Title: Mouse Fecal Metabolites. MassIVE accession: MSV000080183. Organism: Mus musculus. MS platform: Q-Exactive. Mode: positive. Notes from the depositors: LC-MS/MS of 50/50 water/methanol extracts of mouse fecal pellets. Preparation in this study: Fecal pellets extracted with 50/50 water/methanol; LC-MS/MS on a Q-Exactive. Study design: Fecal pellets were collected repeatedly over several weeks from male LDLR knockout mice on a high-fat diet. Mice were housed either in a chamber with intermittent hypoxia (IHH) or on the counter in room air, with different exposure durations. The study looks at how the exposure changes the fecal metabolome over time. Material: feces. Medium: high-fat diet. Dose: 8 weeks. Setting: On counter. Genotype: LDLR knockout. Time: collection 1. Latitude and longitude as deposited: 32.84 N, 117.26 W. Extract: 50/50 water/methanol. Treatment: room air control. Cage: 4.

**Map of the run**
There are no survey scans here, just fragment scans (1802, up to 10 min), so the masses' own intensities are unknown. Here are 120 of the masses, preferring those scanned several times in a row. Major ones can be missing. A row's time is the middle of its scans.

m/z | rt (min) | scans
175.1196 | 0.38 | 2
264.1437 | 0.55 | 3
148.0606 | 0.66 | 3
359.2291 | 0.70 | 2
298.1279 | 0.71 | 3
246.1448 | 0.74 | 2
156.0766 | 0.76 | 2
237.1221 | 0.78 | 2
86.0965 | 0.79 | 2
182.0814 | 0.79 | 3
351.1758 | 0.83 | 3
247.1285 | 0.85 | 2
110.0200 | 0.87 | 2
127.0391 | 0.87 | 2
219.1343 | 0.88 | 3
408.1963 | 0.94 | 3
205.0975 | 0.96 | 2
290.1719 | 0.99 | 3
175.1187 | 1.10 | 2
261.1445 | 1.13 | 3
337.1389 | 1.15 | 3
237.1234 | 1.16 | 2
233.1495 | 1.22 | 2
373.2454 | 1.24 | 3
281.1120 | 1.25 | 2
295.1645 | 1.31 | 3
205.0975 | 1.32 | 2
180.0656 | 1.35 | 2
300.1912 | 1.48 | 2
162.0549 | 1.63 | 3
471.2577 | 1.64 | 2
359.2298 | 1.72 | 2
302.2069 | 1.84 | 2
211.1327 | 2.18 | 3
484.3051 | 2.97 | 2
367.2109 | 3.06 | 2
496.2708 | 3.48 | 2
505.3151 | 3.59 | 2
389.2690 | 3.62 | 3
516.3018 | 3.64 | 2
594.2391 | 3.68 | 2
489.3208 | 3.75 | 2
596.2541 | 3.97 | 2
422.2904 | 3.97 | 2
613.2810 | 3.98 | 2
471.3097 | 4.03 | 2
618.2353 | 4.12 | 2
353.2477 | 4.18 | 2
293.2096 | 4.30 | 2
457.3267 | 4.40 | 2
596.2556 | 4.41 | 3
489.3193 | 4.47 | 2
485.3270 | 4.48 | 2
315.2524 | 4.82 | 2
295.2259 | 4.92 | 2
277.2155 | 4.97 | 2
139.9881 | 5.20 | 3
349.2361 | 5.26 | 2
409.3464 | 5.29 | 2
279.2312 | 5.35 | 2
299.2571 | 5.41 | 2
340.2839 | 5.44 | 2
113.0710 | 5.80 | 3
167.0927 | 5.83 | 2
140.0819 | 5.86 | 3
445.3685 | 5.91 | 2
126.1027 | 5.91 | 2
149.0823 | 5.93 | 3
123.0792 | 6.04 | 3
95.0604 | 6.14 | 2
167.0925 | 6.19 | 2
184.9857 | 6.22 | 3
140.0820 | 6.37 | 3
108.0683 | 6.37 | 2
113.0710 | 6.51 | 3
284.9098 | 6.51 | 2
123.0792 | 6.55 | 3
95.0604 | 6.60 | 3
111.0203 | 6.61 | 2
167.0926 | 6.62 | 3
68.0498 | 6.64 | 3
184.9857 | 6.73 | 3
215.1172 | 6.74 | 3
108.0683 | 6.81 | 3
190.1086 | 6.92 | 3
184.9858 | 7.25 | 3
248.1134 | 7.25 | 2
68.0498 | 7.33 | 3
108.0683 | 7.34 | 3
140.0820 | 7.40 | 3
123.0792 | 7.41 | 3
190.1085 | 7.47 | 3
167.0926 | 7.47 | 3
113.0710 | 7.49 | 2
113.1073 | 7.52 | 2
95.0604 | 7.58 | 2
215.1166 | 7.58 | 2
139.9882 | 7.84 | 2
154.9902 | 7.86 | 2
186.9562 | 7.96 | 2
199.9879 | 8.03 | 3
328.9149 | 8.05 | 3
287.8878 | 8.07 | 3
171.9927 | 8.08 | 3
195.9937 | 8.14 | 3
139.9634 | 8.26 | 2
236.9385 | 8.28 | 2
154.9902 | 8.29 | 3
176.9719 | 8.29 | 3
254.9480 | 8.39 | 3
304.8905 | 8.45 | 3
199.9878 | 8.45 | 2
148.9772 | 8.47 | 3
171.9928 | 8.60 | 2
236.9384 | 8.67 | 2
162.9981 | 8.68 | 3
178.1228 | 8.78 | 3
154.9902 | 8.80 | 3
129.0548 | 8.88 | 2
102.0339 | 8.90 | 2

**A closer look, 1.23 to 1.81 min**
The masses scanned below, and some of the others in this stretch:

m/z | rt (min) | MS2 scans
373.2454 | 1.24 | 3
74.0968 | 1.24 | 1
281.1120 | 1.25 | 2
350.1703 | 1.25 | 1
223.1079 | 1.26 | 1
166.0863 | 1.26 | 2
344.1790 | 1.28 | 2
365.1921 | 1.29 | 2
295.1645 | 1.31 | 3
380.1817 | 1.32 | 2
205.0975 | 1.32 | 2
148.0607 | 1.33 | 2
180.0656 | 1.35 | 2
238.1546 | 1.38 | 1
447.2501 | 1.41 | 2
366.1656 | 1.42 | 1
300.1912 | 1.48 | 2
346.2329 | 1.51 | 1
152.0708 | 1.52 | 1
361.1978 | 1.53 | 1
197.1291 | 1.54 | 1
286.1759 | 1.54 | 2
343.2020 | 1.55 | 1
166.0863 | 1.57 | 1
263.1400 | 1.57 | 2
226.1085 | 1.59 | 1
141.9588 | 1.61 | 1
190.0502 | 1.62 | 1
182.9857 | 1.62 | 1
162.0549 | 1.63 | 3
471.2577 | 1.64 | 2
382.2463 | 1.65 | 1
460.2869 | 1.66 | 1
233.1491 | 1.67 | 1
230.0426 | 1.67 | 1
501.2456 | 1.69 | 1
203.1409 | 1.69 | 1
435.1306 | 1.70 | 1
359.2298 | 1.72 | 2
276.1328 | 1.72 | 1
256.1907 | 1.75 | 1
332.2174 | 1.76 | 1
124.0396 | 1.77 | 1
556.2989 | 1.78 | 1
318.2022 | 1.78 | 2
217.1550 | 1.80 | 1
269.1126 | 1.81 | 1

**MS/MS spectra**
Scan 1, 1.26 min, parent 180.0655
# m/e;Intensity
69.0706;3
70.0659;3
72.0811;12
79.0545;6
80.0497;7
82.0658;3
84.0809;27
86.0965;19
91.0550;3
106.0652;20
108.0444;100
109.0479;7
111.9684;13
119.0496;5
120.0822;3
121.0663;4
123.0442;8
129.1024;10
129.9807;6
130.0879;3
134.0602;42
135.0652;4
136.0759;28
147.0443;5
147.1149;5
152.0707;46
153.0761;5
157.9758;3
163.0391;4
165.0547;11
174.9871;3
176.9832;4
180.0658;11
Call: Composition C9H10NO3+; not identified further. A better scan would help confirm this. (p = 0.97).
Peak assignments:
- 180.0658 = C9H10NO3+ (precursor)
- 163.0391 = C9H7O3+ (loss of NH3)
- 152.0707 = C8H10NO2+ (loss of CO)
- 136.0759 = C8H10NO+ (loss of CO2)
- 134.0602 = C8H8NO+ (loss of CH2O2)
- 123.0442 = C7H7O2+ (loss of C2H3NO)
- 119.0496 = C8H7O+ (loss of CH3NO2)
- 108.0444 = C6H6NO+ (loss of C3H4O2)
- 106.0652 = C7H8N+ (loss of C2H2O3)
- 80.0497 = C5H6N+
- 79.0545 = C6H7+
Ranked candidates:
- 7% 2-[2-formyl-5-(hydroxymethyl)pyrrol-1-yl]propanoic acid, CC(C(=O)O)n1c(C=O)ccc1CO as [M+H-H2O]+ (in silico)
- 3% CC1C(=O)OCc2ccc(C=O)n21 as [M+H]+
- 90% not listed

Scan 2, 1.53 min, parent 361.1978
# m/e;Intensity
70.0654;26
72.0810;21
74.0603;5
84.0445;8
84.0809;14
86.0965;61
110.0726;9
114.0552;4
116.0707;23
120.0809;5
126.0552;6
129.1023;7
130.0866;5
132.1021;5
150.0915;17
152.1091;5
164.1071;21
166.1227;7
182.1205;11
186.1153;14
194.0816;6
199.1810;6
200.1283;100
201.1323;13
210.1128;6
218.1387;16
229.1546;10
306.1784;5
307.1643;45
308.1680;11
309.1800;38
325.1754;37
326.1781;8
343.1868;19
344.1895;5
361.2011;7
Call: Likely formula C16H28N2O7 ([M+H]+, ion C16H29N2O7+). (p = 0.80).
Peak assignments:
- 361.2011 = C16H29N2O7+ (precursor)
- 343.1868 = C16H27N2O6+ (loss of H2O)
- 325.1754 = C16H25N2O5+ (loss of 2 H2O)
- 307.1643 = C16H23N2O4+ (loss of 3 H2O)
- 229.1546 = C11H21N2O3+
- 218.1387 = C10H20NO4+
- 210.1128 = C11H16NO3+
- 200.1283 = C10H18NO3+
- 199.1810 = C11H23N2O+
- 194.0816 = C10H12NO3+
- 166.1227 = C10H16NO+
- 164.1071 = C10H14NO+
- 150.0915 = C9H12NO+
- 132.1021 = C6H14NO2+
- 130.0866 = C6H12NO2+
- 129.1023 = C6H13N2O+
- 126.0552 = C6H8NO2+
- 120.0809 = C8H10N+
- 116.0707 = C5H10NO2+
- 114.0552 = C5H8NO2+
- 86.0965 = C5H12N+
- 84.0809 = C5H10N+
- 84.0445 = C4H6NO+
- 74.0603 = C3H8NO+
- 72.0810 = C4H10N+
- 70.0654 = C4H8N+

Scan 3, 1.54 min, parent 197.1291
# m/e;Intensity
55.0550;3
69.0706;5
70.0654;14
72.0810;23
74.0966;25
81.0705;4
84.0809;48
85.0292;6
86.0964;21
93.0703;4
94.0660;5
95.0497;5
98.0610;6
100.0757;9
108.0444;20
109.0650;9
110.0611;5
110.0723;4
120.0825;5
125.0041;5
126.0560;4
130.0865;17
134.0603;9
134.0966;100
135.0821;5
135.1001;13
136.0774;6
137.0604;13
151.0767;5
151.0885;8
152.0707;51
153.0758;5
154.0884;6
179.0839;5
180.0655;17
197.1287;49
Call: Ion formula probably C10H17N2O2+. A better scan would help confirm this. (p = 0.89).
Peak assignments:
- 197.1287 = C10H17N2O2+ (precursor)
- 152.0707 = C8H10NO2+ (loss of C2H7N)
- 151.0767 = C9H11O2+ (loss of CH6N2)
- 137.0604 = C8H9O2+ (loss of C2H8N2)
- 134.0966 = C9H12N+ (loss of CH5NO2)
- 134.0603 = C8H8NO+
- 130.0865 = C6H12NO2+ (loss of C4H5N)
- 126.0560 = C6H8NO2+ (loss of C4H9N)
- 110.0611 = C6H8NO+ (loss of C4H9NO)
- 109.0650 = C7H9O+ (loss of C3H8N2O)
- 108.0444 = C6H6NO+ (loss of C4H11NO)
- 100.0757 = C5H10NO+ (loss of C5H7NO)
- 98.0610 = C5H8NO+ (loss of C5H9NO)
- 95.0497 = C6H7O+
- 94.0660 = C6H8N+
- 86.0964 = C5H12N+
- 85.0292 = C4H5O2+
- 84.0809 = C5H10N+
- 81.0705 = C6H9+
- 74.0966 = C4H12N+
- 72.0810 = C4H10N+
- 70.0654 = C4H8N+
- 69.0706 = C5H9+

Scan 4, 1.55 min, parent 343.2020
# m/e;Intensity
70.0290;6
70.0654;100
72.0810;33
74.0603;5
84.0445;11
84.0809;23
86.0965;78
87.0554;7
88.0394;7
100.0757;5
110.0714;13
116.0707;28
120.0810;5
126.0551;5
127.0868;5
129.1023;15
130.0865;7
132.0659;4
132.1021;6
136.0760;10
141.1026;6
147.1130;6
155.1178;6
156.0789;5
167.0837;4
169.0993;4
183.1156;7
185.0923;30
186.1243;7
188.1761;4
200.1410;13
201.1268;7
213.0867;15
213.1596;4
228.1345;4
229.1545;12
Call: Ranked ion formulas (unconfirmed): C20H27N2O3+, score 0.51. If right, neutral C20H26N2O3, [M+H]+. Under C20H27N2O3+: peaks explained: 229.1545 C11H21N2O3+, 201.1268 C14H17O+, 185.0923 C8H13N2O3+, 183.1156 C14H15+, 155.1178 C8H15N2O+, 147.1130 C6H15N2O2+, 141.1026 C7H13N2O+, 136.0760 C8H10NO+, 132.1021 C6H14NO2+, 130.0865 C6H12NO2+, 129.1023 C6H13N2O+, 127.0868 C6H11N2O+, 126.0551 C6H8NO2+, 120.0810 C8H10N+, 116.0707 C5H10NO2+, 100.0757 C5H10NO+, 88.0394 C3H6NO2+, 87.0554 C3H7N2O+, 86.0965 C5H12N+, 84.0809 C5H10N+, 84.0445 C4H6NO+, 74.0603 C3H8NO+, 72.0810 C4H10N+, 70.0654 C4H8N+, 70.0290 C3H4NO+. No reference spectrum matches.

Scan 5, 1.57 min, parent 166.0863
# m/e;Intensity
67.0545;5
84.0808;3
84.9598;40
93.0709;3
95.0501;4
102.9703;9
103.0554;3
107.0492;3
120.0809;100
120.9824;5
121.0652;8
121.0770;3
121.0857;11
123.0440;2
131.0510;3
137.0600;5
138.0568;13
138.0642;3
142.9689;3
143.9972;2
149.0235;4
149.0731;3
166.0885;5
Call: Likely Phenylalanine, NC(Cc1ccccc1)C(=O)O (C9H11NO2, [M+H]+). (p = 0.81).
Peak assignments:
- 137.0600 = C8H9O2+ (loss of CH3N)
- 121.0652 = C8H9O+ (loss of CH3NO)
- 120.0809 = C8H10N+ phenylalanine immonium
- 67.0545 = C5H7+ (loss of C4H5NO2)
Ranked candidates for C9H11NO2 [M+H]+:
- 81% Phenylalanine, NC(Cc1ccccc1)C(=O)O
- 19% not listed

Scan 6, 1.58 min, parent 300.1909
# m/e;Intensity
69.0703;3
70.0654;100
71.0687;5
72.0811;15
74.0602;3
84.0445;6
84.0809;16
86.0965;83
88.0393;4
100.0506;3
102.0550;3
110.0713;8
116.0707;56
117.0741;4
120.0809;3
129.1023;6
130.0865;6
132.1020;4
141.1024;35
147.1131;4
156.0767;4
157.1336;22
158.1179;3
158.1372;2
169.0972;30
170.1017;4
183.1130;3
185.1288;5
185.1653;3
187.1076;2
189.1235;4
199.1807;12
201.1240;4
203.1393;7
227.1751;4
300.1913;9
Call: [M+H]+ of C14H25N3O4; a weak lead is Ala-Pro-Ile, CCC(C)C(NC(=O)C1CCCN1C(=O)C(C)N)C(=O)O or something close to it. (p = 0.51).
Peak assignments:
- 300.1913 = C14H26N3O4+ (precursor)
- 227.1751 = C12H23N2O2+ (loss of C2H3NO2)
- 203.1393 = C9H19N2O3+ (loss of C5H7NO)
- 201.1240 = C9H17N2O3+ (loss of C5H9NO)
- 199.1807 = C11H23N2O+
- 185.1288 = C9H17N2O2+
- 169.0972 = C8H13N2O2+
- 157.1336 = C8H17N2O+
- 147.1131 = C6H15N2O2+
- 141.1024 = C7H13N2O+
- 132.1020 = C6H14NO2+
- 130.0865 = C6H12NO2+
- 129.1023 = C6H13N2O+
- 116.0707 = C5H10NO2+
- 110.0713 = C5H8N3+
- 86.0965 = C5H12N+
- 84.0809 = C5H10N+
- 84.0445 = C4H6NO+
- 72.0811 = C4H10N+
- 70.0654 = C4H8N+
Ranked candidates for C14H25N3O4 [M+H]+:
- 10% Ala-Pro-Ile, CCC(C)C(NC(=O)C1CCCN1C(=O)C(C)N)C(=O)O
- 5% Ala-Pro-Leu, CC(C)CC(NC(=O)C1CCCN1C(=O)C(C)N)C(=O)O
- 85% not listed

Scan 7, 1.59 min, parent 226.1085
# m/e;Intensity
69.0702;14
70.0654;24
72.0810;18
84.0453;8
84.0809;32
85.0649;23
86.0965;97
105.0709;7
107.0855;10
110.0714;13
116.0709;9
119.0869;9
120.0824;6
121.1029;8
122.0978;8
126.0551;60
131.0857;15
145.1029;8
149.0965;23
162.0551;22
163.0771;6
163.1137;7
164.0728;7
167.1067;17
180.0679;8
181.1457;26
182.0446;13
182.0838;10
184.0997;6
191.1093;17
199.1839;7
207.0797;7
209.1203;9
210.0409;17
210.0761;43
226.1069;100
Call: Ion formula probably C11H16NO4+. A better scan would help confirm this. (p = 0.68).
Peak assignments:
- 226.1069 = C11H16NO4+ (precursor)
- 210.0761 = C10H12NO4+ (loss of CH4)
- 182.0446 = C8H8NO4+ (loss of C3H8)
- 167.1067 = C10H15O2+ (loss of CHNO2)
- 162.0551 = C9H8NO2+
- 149.0965 = C10H13O+ (loss of CH3NO3)
- 131.0857 = C10H11+ (loss of CH5NO4)
- 126.0551 = C6H8NO2+
- 122.0978 = C8H12N+
- 119.0869 = C9H11+
- 116.0709 = C5H10NO2+
- 107.0855 = C8H11+
- 105.0709 = C8H9+
- 86.0965 = C5H12N+
- 85.0649 = C5H9O+
- 84.0809 = C5H10N+
- 84.0453 = C4H6NO+
- 72.0810 = C4H10N+
- 70.0654 = C4H8N+
- 69.0702 = C5H9+

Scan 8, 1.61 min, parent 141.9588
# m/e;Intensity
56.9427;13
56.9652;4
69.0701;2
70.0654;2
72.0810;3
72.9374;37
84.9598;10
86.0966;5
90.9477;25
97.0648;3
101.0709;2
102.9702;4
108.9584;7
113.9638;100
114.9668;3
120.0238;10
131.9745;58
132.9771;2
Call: Likely inorganic or metal-containing ion. (p = 0.80)

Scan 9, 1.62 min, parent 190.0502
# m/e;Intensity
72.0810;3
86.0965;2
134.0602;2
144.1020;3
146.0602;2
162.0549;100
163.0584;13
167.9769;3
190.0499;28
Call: Likely Kynurenic acid, O=C(O)c1cc(=O)c2ccccc2[nH]1 (C10H7NO3, [M+H]+). (p = 0.77). Class: Quinolines and derivatives.
Peak assignments:
- 190.0499 = C10H8NO3+ (precursor)
- 162.0549 = C9H8NO2+ (loss of CO)
Ranked candidates for C10H7NO3 [M+H]+:
- 77% Kynurenic acid, O=C(O)c1cc(=O)c2ccccc2[nH]1
- 5% 8-hydroxy-2-quinolinecarboxylic acid, O=C(O)c1ccc2cccc(O)c2n1
- 18% not listed

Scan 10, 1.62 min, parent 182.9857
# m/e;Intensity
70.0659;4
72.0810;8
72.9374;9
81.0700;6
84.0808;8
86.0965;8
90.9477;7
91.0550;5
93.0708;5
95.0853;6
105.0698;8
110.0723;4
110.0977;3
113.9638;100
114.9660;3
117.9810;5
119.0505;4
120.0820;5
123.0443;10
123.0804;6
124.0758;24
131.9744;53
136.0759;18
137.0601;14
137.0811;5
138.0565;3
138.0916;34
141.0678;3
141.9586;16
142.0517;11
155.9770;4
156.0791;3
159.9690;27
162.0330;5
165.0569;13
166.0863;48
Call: Reads as iron adduct ion (FeC5H7N2O2+). A better scan would help confirm this. (p = 0.93)

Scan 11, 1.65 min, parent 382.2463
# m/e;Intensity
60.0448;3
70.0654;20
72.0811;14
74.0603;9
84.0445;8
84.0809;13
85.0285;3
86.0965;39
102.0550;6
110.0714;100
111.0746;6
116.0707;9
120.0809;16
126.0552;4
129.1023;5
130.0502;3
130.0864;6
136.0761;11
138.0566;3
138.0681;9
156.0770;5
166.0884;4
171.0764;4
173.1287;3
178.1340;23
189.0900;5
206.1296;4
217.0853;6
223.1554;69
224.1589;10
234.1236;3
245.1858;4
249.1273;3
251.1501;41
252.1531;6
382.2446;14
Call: [M+H]+ of C18H31N5O4; a weak lead is CCC(C)C(NC(=O)C(Cc1cnc[nH]1)NC(=O)C(N)CC(C)C)C(=O)O or something close to it. (p = 0.52). Class: Polypeptides.
Peak assignments:
- 382.2446 = C18H32N5O4+ (precursor)
- 251.1501 = C12H19N4O2+
- 245.1858 = C12H25N2O3+
- 223.1554 = C11H19N4O+
- 178.1340 = C10H16N3+
- 171.0764 = C7H11N2O3+
- 156.0770 = C6H10N3O2+
- 136.0761 = C8H10NO+
- 130.0864 = C6H12NO2+
- 129.1023 = C6H13N2O+
- 120.0809 = C8H10N+
- 116.0707 = C5H10NO2+
- 110.0714 = C5H8N3+
- 102.0550 = C4H8NO2+
- 86.0965 = C5H12N+
- 84.0809 = C5H10N+
- 84.0445 = C4H6NO+
- 74.0603 = C3H8NO+
- 72.0811 = C4H10N+
- 70.0654 = C4H8N+

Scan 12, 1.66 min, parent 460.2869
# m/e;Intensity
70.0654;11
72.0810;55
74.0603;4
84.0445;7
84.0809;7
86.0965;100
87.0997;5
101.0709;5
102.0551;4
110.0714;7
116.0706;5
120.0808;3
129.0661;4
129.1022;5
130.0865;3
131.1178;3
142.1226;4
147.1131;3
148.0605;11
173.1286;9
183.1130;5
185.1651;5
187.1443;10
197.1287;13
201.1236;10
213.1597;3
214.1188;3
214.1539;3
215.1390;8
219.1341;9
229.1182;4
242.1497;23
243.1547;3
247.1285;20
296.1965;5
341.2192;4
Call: Low-mass fragments fit 101.0709 C4H9N2O+, 86.0965 C5H12N+, 84.0809 C5H10N+, 84.0445 C4H6NO+, 72.0810 C4H10N+, 70.0654 C4H8N+. Commonly read as 86.0965 (leucine or isoleucine immonium), though other structures fit. No formula scored well. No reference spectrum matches.

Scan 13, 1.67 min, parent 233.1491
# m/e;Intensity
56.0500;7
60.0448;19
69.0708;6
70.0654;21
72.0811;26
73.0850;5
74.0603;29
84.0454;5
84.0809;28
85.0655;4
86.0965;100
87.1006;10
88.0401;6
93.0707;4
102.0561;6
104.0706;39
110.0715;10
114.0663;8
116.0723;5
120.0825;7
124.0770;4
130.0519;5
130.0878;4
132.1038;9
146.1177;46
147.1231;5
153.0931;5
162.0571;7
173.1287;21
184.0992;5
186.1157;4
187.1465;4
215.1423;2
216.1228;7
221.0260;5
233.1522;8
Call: Likely formula C10H20N2O4 ([M+H]+, ion C10H21N2O4+). A better scan would help confirm this. (p = 0.73).
Peak assignments:
- 233.1522 = C10H21N2O4+ (precursor)
- 216.1228 = C10H18NO4+ (loss of NH3)
- 173.1287 = C8H17N2O2+ (loss of C2H4O2)
- 146.1177 = C7H16NO2+ (loss of C3H5NO2)
- 104.0706 = C4H10NO2+
- 102.0561 = C4H8NO2+
- 93.0707 = C7H9+
- 88.0401 = C3H6NO2+
- 86.0965 = C5H12N+
- 84.0809 = C5H10N+
- 84.0454 = C4H6NO+
- 74.0603 = C3H8NO+
- 72.0811 = C4H10N+
- 70.0654 = C4H8N+
- 69.0708 = C5H9+
- 60.0448 = C2H6NO+
- 56.0500 = C3H6N+

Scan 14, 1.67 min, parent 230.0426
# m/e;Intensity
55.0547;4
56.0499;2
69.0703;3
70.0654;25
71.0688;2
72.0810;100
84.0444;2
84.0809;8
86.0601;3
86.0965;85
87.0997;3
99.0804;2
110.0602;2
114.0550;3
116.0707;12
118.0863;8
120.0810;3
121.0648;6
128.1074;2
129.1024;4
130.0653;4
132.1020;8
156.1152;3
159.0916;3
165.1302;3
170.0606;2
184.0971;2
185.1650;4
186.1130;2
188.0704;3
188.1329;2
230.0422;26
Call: Low-mass fragments fit 118.0863 C5H12NO2+, 116.0707 C5H10NO2+, 72.0810 C4H10N+, 70.0654 C4H8N+. Commonly read as 70.0654 (proline immonium), though other structures fit. Ranked ion formulas (unconfirmed): C5H13NO7P+, score 0.26. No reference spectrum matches.

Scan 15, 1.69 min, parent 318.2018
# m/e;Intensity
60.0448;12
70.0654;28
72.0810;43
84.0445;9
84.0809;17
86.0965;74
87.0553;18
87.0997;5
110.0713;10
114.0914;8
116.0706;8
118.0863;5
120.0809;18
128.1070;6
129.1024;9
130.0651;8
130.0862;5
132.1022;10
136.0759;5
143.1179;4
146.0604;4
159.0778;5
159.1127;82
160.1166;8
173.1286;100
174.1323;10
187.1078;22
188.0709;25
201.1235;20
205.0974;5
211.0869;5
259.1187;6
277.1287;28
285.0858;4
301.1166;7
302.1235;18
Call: Likely formula C14H27N3O5 ([M+H]+, ion C14H28N3O5+). (p = 0.95). Class: Carboxylic acids and derivatives.
Peak assignments:
- 205.0974 = C11H13N2O2+
- 201.1235 = C9H17N2O3+
- 187.1078 = C8H15N2O3+
- 173.1286 = C8H17N2O2+
- 159.1127 = C7H15N2O2+
- 159.0778 = C6H11N2O3+
- 146.0604 = C9H8NO+
- 143.1179 = C7H15N2O+
- 136.0759 = C8H10NO+
- 132.1022 = C6H14NO2+
- 130.0862 = C6H12NO2+
- 130.0651 = C9H8N+
- 129.1024 = C6H13N2O+
- 128.1070 = C7H14NO+
- 120.0809 = C8H10N+
- 118.0863 = C5H12NO2+
- 116.0706 = C5H10NO2+
- 114.0914 = C6H12NO+
- 110.0713 = C5H8N3+
- 87.0553 = C3H7N2O+
- 86.0965 = C5H12N+
- 84.0809 = C5H10N+
- 84.0445 = C4H6NO+
- 72.0810 = C4H10N+
- 70.0654 = C4H8N+
- 60.0448 = C2H6NO+
Ranked candidates for C14H27N3O5 [M+H]+:
- 20% Ser-Val-Ile, CCC(C)C(NC(=O)C(NC(=O)C(N)CO)C(C)C)C(=O)O
- 15% Ser-Val-Leu, CC(C)CC(NC(=O)C(NC(=O)C(N)CO)C(C)C)C(=O)O
- 7% Ser-Leu-Val, CC(C)CC(NC(=O)C(N)CO)C(=O)NC(C(=O)O)C(C)C
- 58% not listed

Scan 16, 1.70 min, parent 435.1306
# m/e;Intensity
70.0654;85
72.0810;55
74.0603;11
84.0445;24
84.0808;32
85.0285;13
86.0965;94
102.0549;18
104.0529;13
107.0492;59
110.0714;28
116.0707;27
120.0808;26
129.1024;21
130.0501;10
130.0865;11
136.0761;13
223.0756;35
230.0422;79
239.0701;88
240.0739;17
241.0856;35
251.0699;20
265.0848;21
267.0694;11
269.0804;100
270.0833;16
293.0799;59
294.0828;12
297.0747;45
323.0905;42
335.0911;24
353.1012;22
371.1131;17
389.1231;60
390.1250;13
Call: Losses from the precursor: CH2O2 to 389.1231, CH2O2 + H2O to 371.1131. Low-mass fragments fit 130.0501 C5H8NO3+, 120.0808 C8H10N+, 116.0707 C5H10NO2+, 102.0549 C4H8NO2+, 86.0965 C5H12N+, 85.0285 C4H5O2+, 84.0808 C5H10N+, 84.0445 C4H6NO+, 74.0603 C3H8NO+, 72.0810 C4H10N+, 70.0654 C4H8N+. Commonly read as 120.0808 (phenylalanine immonium), 86.0965 (leucine or isoleucine immonium), 84.0808 (lysine or pipecolate immonium), though other structures fit. Ranked ion formulas (unconfirmed): C21H24ClN2O6+, score 0.18. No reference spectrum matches.

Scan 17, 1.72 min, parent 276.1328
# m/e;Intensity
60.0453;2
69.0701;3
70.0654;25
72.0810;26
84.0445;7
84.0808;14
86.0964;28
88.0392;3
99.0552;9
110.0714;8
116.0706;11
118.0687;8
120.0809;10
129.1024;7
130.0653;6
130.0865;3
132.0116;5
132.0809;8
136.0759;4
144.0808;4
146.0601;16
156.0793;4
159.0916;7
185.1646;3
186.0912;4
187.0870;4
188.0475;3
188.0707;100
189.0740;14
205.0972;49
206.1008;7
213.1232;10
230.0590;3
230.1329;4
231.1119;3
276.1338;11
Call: [M+H]+ of C14H17N3O3; a weak lead is Alanyl-tryptophan, CC(N)C(=O)NC(Cc1c[nH]c2ccccc12)C(=O)O or something close to it. (p = 0.69). Class: Carboxylic acids and derivatives.
Peak assignments:
- 276.1338 = C14H18N3O3+ (precursor)
- 205.0972 = C11H13N2O2+ (loss of C3H5NO)
- 188.0707 = C11H10NO2+ (loss of C3H8N2O)
- 187.0870 = C11H11N2O+ (loss of C3H7NO2)
- 159.0916 = C10H11N2+
- 146.0601 = C9H8NO+
- 144.0808 = C10H10N+
- 132.0809 = C9H10N+
- 130.0653 = C9H8N+
- 129.1024 = C6H13N2O+
- 120.0809 = C8H10N+
- 116.0706 = C5H10NO2+
- 110.0714 = C5H8N3+
- 99.0552 = C4H7N2O+
- 86.0964 = C5H12N+
- 84.0808 = C5H10N+
- 84.0445 = C4H6NO+
- 72.0810 = C4H10N+
- 70.0654 = C4H8N+

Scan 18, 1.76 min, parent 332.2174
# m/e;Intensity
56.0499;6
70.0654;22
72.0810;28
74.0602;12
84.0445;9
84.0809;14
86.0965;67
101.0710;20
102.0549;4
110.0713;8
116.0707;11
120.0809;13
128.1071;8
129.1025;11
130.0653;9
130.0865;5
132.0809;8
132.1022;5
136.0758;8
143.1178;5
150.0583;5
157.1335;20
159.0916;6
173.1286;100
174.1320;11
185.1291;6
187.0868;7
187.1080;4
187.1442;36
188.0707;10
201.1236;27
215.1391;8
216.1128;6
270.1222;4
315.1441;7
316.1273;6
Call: Likely formula C15H29N3O5 ([M+H]+, ion C15H30N3O5+). (p = 0.94).
Peak assignments:
- 216.1128 = C12H14N3O+
- 215.1391 = C10H19N2O3+
- 201.1236 = C9H17N2O3+
- 187.1442 = C9H19N2O2+
- 187.1080 = C8H15N2O3+
- 185.1291 = C9H17N2O2+
- 173.1286 = C8H17N2O2+
- 159.0916 = C10H11N2+
- 157.1335 = C8H17N2O+
- 143.1178 = C7H15N2O+
- 136.0758 = C8H10NO+
- 132.1022 = C6H14NO2+
- 132.0809 = C9H10N+
- 130.0865 = C6H12NO2+
- 130.0653 = C9H8N+
- 129.1025 = C6H13N2O+
- 128.1071 = C7H14NO+
- 120.0809 = C8H10N+
- 116.0707 = C5H10NO2+
- 110.0713 = C5H8N3+
- 102.0549 = C4H8NO2+
- 101.0710 = C4H9N2O+
- 86.0965 = C5H12N+
- 84.0809 = C5H10N+
- 84.0445 = C4H6NO+
- 74.0602 = C3H8NO+
- 72.0810 = C4H10N+
- 70.0654 = C4H8N+
- 56.0499 = C3H6N+
Ranked candidates for C15H29N3O5 [M+H]+:
- 20% Thr-Val-Leu, CC(C)CC(NC(=O)C(NC(=O)C(N)C(C)O)C(C)C)C(=O)O
- 14% Thr-Val-Ile, CCC(C)C(NC(=O)C(NC(=O)C(N)C(C)O)C(C)C)C(=O)O
- 66% not listed

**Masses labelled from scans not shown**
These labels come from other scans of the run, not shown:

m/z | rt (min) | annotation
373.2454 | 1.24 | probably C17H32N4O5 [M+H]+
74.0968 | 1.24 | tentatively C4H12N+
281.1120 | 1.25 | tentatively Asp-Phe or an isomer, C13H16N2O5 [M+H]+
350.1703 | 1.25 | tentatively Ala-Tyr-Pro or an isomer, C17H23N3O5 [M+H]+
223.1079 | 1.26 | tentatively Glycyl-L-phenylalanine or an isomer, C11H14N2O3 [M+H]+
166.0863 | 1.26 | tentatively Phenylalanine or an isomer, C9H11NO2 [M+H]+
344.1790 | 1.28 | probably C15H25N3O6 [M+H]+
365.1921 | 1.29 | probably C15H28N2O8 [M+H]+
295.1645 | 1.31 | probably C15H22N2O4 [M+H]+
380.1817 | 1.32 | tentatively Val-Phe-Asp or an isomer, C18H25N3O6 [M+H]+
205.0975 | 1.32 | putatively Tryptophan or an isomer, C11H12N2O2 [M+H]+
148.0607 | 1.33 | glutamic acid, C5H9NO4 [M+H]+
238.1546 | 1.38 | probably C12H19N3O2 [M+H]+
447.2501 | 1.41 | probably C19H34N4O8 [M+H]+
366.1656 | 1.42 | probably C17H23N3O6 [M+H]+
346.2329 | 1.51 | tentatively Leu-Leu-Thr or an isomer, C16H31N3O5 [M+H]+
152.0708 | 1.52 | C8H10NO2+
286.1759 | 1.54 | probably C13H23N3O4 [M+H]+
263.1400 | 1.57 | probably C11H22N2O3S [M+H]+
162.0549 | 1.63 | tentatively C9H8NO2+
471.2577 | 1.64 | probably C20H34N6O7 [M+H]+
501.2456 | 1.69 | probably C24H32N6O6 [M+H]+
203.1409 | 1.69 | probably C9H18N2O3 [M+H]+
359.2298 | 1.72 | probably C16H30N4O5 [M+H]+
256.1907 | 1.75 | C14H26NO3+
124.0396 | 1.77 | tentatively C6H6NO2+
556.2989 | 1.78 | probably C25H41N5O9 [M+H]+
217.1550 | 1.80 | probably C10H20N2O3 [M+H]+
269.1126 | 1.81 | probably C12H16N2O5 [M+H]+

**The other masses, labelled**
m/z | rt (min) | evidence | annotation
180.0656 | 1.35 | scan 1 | probably C9H10NO3+
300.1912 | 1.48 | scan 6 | tentatively Ala-Pro-Ile or an isomer, C14H25N3O4 [M+H]+
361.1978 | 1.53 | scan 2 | probably C16H28N2O7 [M+H]+
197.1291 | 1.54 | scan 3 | tentatively C10H17N2O2+
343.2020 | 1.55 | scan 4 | no label
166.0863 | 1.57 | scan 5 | likely Phenylalanine, C9H11NO2 [M+H]+
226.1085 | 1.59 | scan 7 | tentatively C11H16NO4+
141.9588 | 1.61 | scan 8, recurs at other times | probably an inorganic or metal-containing ion (perhaps background, or a peak's tail)
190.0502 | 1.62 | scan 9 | likely Kynurenic acid, C10H7NO3 [M+H]+
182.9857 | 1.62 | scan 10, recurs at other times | probably an iron adduct ion (perhaps background, or a peak's tail)
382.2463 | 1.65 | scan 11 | tentatively CCC(C)C(NC(=O)C(Cc1cnc[nH]1)NC(=O)C(N)CC(C)C)C(=O)O or an isomer, C18H31N5O4 [M+H]+
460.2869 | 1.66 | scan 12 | no label
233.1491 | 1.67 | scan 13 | probably C10H20N2O4 [M+H]+
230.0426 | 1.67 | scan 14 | no label
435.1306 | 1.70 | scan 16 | no label
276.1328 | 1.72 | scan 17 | tentatively Alanyl-tryptophan or an isomer, C14H17N3O3 [M+H]+
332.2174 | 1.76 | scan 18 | probably C15H29N3O5 [M+H]+
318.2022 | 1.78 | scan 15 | probably C14H27N3O5 [M+H]+